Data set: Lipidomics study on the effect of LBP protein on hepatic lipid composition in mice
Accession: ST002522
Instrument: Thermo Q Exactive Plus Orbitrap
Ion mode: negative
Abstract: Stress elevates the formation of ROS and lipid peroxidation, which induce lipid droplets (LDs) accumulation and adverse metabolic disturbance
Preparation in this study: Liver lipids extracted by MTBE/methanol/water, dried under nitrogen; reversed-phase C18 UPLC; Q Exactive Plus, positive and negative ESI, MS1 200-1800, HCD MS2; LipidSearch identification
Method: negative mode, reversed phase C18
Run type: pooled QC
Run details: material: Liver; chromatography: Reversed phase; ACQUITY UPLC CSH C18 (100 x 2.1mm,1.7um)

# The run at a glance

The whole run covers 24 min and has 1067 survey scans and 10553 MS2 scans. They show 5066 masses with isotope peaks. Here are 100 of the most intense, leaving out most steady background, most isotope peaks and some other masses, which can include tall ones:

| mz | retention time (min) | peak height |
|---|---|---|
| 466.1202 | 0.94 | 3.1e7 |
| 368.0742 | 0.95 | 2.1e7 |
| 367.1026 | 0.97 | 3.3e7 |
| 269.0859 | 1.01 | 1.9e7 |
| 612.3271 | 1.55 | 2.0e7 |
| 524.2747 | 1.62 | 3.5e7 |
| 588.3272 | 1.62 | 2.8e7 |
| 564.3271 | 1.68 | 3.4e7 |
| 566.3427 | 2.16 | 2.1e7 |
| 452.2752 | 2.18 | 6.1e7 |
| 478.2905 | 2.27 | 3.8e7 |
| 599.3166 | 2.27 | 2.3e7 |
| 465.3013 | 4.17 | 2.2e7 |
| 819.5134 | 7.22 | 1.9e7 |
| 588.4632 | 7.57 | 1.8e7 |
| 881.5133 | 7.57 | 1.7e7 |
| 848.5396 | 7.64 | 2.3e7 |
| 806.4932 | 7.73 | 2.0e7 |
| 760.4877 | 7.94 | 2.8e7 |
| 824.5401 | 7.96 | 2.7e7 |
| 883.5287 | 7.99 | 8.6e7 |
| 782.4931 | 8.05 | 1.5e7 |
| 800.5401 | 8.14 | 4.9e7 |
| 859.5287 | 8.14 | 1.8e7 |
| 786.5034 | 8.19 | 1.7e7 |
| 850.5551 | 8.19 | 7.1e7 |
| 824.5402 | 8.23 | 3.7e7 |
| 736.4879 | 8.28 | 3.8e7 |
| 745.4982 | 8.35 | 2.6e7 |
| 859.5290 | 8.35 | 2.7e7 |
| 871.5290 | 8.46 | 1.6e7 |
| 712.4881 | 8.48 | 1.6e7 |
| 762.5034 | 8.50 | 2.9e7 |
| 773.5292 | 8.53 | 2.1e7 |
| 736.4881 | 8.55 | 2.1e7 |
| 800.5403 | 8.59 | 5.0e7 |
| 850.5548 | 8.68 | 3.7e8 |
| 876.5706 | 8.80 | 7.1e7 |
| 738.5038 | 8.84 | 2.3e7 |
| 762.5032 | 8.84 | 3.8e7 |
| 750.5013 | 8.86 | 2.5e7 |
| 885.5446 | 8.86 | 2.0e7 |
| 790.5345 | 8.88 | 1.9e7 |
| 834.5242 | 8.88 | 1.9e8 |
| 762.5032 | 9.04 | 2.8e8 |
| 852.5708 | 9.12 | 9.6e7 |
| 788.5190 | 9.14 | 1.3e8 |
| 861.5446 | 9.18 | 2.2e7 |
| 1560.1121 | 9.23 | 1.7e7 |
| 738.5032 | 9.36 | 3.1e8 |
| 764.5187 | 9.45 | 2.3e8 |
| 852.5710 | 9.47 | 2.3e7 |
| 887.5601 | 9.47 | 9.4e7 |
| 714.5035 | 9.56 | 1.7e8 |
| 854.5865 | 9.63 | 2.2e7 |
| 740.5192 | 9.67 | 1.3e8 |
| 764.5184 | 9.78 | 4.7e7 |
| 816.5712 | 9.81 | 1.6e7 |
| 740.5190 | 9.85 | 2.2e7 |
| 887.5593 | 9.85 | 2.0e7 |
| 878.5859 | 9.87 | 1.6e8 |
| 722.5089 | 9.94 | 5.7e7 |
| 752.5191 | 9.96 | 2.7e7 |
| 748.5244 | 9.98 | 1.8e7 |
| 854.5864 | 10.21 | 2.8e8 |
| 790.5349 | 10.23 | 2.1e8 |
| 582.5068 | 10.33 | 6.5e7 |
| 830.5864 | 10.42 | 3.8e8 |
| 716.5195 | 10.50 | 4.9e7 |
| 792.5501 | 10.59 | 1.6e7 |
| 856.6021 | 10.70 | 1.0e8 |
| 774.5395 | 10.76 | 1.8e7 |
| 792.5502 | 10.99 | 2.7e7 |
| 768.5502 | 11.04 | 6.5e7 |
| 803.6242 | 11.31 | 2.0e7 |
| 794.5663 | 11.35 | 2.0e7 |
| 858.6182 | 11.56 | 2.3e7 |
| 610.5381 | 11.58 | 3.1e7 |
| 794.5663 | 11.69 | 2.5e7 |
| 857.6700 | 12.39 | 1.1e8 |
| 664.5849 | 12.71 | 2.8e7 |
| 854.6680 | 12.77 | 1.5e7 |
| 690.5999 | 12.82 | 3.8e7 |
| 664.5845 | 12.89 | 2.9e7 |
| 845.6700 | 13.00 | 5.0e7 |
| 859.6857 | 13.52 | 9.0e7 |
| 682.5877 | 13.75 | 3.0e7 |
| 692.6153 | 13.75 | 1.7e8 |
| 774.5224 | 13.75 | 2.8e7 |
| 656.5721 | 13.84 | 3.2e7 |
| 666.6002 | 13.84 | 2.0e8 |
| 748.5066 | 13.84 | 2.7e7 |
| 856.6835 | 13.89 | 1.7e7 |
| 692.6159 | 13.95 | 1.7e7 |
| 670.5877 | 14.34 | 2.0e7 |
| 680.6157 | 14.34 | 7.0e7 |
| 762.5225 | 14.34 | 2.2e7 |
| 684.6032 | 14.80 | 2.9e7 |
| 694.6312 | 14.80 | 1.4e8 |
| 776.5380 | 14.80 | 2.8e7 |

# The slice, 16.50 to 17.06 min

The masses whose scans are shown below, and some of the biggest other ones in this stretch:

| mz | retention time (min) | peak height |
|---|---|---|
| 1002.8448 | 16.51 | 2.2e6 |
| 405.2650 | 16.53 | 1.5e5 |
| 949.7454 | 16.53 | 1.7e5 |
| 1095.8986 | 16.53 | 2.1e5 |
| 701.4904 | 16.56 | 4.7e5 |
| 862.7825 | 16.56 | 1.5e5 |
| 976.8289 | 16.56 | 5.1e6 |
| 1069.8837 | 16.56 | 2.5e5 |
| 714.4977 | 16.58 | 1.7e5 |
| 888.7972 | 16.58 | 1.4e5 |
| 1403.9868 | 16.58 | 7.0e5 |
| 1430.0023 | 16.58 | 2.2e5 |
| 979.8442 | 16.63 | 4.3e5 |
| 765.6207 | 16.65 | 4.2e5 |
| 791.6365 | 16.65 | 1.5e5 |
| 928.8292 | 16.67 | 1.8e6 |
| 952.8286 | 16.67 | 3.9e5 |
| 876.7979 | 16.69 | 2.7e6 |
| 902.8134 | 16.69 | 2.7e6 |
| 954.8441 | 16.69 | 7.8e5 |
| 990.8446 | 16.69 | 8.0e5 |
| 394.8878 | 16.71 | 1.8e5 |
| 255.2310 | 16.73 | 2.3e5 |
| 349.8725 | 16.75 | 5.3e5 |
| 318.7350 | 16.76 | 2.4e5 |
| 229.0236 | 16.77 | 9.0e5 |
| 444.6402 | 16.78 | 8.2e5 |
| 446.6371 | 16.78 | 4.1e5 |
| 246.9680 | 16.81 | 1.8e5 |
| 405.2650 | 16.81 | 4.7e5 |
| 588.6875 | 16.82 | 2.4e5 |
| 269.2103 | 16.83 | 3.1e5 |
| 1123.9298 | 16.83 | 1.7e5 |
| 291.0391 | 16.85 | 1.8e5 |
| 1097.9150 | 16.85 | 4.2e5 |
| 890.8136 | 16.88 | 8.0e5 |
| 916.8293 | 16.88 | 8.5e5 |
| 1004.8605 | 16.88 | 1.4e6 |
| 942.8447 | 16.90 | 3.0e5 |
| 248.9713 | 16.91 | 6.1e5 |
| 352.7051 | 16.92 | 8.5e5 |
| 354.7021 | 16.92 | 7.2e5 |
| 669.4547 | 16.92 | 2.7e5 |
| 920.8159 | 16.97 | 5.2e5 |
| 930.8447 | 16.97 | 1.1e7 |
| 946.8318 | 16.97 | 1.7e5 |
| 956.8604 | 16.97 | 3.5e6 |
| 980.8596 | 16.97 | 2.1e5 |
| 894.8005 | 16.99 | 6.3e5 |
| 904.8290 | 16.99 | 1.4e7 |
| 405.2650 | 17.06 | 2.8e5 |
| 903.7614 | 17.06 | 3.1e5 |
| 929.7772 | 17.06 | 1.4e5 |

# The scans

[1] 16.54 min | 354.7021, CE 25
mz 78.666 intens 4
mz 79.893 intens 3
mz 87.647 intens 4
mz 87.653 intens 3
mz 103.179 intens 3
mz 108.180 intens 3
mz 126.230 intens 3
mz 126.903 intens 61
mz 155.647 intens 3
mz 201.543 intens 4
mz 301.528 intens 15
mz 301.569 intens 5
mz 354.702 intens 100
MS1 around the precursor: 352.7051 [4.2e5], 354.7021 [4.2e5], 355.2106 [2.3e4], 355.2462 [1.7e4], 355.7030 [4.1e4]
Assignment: Reads as inorganic or metal-containing ion. This scan alone may not settle the call. (p = 0.78)

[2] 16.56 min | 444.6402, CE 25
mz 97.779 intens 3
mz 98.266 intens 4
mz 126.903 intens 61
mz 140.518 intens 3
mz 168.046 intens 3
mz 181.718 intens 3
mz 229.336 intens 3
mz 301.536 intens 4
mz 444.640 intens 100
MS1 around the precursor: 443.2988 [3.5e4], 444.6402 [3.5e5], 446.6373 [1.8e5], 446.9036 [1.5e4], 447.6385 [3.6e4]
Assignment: Reads as inorganic or metal-containing ion. This scan alone may not settle the call. (p = 0.78)

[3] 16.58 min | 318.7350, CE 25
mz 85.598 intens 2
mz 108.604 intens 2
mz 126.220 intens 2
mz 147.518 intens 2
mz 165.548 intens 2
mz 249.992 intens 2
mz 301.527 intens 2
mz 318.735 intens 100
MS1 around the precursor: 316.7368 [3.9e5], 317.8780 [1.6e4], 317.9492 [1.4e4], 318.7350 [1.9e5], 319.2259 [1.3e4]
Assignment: Reads as inorganic or metal-containing ion. This scan alone may not settle the call. (p = 0.78)

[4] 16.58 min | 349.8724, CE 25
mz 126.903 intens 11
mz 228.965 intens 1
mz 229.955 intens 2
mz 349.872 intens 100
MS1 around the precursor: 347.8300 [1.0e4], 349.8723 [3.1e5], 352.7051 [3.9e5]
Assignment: Reads as inorganic or metal-containing ion. This scan alone may not settle the call. (p = 0.78)

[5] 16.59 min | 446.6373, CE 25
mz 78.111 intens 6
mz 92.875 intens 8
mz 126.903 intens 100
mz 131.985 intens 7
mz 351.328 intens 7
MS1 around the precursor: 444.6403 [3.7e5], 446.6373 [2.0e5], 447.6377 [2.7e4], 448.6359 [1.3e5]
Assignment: Reads as inorganic or metal-containing ion. (p = 0.65)

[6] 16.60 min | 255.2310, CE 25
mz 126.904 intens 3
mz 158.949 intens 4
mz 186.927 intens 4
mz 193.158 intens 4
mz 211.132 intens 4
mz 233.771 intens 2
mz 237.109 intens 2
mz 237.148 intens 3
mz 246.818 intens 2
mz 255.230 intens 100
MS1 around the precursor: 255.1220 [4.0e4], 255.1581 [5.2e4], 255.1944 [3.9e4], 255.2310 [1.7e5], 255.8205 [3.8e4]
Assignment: Tentative composition C16H31O2-. This scan alone may not settle the call.

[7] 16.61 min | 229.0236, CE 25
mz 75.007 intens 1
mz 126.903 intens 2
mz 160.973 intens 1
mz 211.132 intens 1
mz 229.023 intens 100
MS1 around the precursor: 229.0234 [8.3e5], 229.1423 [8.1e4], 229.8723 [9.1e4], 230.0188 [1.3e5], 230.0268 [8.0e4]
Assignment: Reads as inorganic or metal-containing ion. This scan alone may not settle the call. (p = 0.78)

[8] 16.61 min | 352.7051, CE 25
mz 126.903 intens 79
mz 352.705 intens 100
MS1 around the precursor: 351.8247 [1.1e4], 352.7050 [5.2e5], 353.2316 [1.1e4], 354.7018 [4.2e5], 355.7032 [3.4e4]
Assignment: Reads as inorganic or metal-containing ion. (p = 0.65)

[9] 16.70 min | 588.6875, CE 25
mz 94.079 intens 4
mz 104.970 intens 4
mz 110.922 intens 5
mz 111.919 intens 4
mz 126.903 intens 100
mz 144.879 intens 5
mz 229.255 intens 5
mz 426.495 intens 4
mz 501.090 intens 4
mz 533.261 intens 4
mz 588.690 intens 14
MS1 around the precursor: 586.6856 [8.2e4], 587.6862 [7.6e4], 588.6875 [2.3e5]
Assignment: Reads as inorganic or metal-containing ion. (p = 0.65)

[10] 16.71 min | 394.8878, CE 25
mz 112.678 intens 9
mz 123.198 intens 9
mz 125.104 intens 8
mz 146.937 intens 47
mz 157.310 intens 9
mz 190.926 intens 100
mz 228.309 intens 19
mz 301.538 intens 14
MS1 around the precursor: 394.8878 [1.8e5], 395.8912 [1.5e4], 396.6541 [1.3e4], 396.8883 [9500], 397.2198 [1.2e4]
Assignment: Reads as inorganic or metal-containing ion. This scan alone may not settle the call. (p = 0.78)

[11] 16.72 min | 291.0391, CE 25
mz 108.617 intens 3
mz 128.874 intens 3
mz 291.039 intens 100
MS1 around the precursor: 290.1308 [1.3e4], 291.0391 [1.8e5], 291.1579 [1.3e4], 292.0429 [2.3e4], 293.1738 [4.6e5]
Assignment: Reads as inorganic or metal-containing ion. This scan alone may not settle the call. (p = 0.78)

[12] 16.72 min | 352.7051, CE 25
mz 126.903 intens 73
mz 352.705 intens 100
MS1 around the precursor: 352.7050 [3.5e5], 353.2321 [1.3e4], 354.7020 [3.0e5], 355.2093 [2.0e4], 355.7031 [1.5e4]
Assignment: Reads as inorganic or metal-containing ion. This scan alone may not settle the call. (p = 0.78)

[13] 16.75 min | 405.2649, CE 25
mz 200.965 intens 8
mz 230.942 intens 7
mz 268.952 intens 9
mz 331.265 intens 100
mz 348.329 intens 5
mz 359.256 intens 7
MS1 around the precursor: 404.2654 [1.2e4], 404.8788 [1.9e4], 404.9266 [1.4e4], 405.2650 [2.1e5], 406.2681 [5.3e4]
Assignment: Mass differences fit C2H2O3 to 331.265. Formula candidates: C21H41O5S-, score 0.10.

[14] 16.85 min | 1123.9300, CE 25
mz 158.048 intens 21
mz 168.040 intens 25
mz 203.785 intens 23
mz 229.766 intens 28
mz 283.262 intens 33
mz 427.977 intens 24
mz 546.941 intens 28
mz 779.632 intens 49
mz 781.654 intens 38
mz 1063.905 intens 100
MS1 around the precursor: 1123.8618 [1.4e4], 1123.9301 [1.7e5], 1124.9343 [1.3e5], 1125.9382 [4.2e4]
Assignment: Tentative composition C66H128N2O9P-. (p = 0.67).
Fragment ions: m/z 283.262 C18H35O2- | m/z 781.654 C46H90N2O5P- | m/z 1063.905 C64H124N2O7P- (C2H4O2 lost)
Ranked candidates for C65H127N2O7P [M+HCOO]-: 0.10 CCCCCCCCC=CCCCCCCCCCCCCCC(=O)NC(COP(=O)([O-])OCC[N+](C)(C)C)C(C=CCCCCCCCCCCCCC)OC(=O)CCCCCCCCCCCCCCCCC | 0.08 CCCCCCCCC=CCCCCCCCCCCCCCCCC(=O)NC(COP(=O)([O-])OCC[N+](C)(C)C)C(C=CCCCCCCCCCCC)OC(=O)CCCCCCCCCCCCCCCCC | 0.82 not listed

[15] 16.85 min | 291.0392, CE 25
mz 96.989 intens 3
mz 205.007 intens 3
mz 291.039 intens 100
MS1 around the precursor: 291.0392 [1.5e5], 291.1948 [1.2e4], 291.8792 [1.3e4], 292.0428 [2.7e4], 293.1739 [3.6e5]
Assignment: Reads as inorganic or metal-containing ion. This scan alone may not settle the call. (p = 0.78)

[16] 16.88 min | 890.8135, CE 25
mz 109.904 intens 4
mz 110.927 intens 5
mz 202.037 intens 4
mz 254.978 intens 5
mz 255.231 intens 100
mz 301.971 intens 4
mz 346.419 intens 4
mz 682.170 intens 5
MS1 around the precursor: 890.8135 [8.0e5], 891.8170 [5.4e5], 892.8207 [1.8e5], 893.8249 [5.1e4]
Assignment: Tentative composition C56H108NO6-. (p = 0.66).
Fragment ions: m/z 255.231 C16H31O2-

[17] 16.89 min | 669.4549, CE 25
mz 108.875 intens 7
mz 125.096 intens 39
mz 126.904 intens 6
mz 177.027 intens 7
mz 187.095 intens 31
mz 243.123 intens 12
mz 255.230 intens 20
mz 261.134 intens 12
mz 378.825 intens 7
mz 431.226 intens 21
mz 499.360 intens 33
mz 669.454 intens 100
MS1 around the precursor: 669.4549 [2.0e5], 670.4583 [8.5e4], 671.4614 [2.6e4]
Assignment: Tentative composition C37H65O10-.
Fragment ions: m/z 125.096 C8H13O- | m/z 187.095 C9H15O4- | m/z 243.123 C12H19O5- | m/z 431.226 C21H35O9- | m/z 499.360 C28H51O7- | m/z 669.454 precursor

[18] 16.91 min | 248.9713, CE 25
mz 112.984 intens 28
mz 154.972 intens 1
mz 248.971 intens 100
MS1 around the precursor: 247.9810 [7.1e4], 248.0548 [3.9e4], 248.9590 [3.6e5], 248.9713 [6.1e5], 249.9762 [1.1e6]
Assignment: Reads as inorganic or metal-containing ion. (p = 0.65)

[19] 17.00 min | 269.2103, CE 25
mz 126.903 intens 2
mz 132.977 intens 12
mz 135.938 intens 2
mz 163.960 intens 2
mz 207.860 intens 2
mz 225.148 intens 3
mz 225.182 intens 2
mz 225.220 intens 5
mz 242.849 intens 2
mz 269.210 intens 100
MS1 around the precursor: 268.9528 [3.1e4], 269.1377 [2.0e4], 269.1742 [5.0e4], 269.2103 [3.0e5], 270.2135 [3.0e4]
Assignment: Composition C16H29O3-; not identified further. This scan alone may not settle the call.

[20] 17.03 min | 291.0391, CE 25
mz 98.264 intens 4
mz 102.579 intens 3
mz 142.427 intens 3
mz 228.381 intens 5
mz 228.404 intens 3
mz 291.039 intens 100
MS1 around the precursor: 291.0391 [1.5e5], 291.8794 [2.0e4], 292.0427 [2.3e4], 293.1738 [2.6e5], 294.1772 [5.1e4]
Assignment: Reads as inorganic or metal-containing ion. This scan alone may not settle the call. (p = 0.78)

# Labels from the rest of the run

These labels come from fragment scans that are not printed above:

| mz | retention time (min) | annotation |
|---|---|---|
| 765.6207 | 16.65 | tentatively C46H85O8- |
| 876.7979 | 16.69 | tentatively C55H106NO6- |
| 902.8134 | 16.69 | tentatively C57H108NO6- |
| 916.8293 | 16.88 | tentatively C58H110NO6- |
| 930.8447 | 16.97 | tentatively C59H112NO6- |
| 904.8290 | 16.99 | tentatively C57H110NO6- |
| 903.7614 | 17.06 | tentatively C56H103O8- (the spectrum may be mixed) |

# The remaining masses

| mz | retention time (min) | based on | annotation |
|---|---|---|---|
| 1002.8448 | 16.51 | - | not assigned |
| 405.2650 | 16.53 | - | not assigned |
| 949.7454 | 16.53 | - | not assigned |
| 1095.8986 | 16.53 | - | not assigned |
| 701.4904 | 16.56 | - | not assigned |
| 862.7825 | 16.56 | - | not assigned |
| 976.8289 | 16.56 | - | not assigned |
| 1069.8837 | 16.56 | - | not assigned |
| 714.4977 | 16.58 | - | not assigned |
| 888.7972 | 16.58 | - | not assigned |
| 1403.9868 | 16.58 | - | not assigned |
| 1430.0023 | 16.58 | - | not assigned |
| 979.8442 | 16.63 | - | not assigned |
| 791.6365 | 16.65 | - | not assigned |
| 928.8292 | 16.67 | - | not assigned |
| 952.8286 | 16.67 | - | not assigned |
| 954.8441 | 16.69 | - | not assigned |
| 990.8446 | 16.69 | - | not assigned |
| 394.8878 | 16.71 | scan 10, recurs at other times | probably an inorganic or metal-containing ion (perhaps background, or a peak's tail) |
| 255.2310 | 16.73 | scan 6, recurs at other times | tentatively C16H31O2- (perhaps background, or a peak's tail) |
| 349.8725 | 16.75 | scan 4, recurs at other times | probably an inorganic or metal-containing ion (perhaps background, or a peak's tail) |
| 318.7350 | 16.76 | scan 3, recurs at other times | probably an inorganic or metal-containing ion (perhaps background, or a peak's tail) |
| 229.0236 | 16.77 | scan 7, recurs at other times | probably an inorganic or metal-containing ion (perhaps background, or a peak's tail) |
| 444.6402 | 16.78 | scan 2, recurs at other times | probably an inorganic or metal-containing ion (perhaps background, or a peak's tail) |
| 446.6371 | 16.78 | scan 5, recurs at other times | probably an inorganic or metal-containing ion (perhaps background, or a peak's tail) |
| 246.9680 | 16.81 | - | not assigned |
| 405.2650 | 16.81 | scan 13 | not assigned |
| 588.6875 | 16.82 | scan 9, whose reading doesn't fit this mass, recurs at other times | not assigned (perhaps background, or a peak's tail) |
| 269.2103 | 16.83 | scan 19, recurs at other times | probably C16H29O3- (perhaps background, or a peak's tail) |
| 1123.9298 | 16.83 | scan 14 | tentatively C66H128N2O9P- |
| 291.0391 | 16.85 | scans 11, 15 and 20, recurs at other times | probably an inorganic or metal-containing ion (perhaps background, or a peak's tail) |
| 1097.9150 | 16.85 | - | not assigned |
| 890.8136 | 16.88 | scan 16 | tentatively C56H108NO6- |
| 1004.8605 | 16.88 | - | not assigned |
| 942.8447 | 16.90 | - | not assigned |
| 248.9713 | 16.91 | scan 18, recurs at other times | probably an inorganic or metal-containing ion (perhaps background, or a peak's tail) |
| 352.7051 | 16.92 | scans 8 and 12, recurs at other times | probably an inorganic or metal-containing ion (perhaps background, or a peak's tail) |
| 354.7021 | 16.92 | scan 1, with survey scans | probably an isotope peak of 352.7051 |
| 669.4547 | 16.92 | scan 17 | tentatively C37H65O10- |
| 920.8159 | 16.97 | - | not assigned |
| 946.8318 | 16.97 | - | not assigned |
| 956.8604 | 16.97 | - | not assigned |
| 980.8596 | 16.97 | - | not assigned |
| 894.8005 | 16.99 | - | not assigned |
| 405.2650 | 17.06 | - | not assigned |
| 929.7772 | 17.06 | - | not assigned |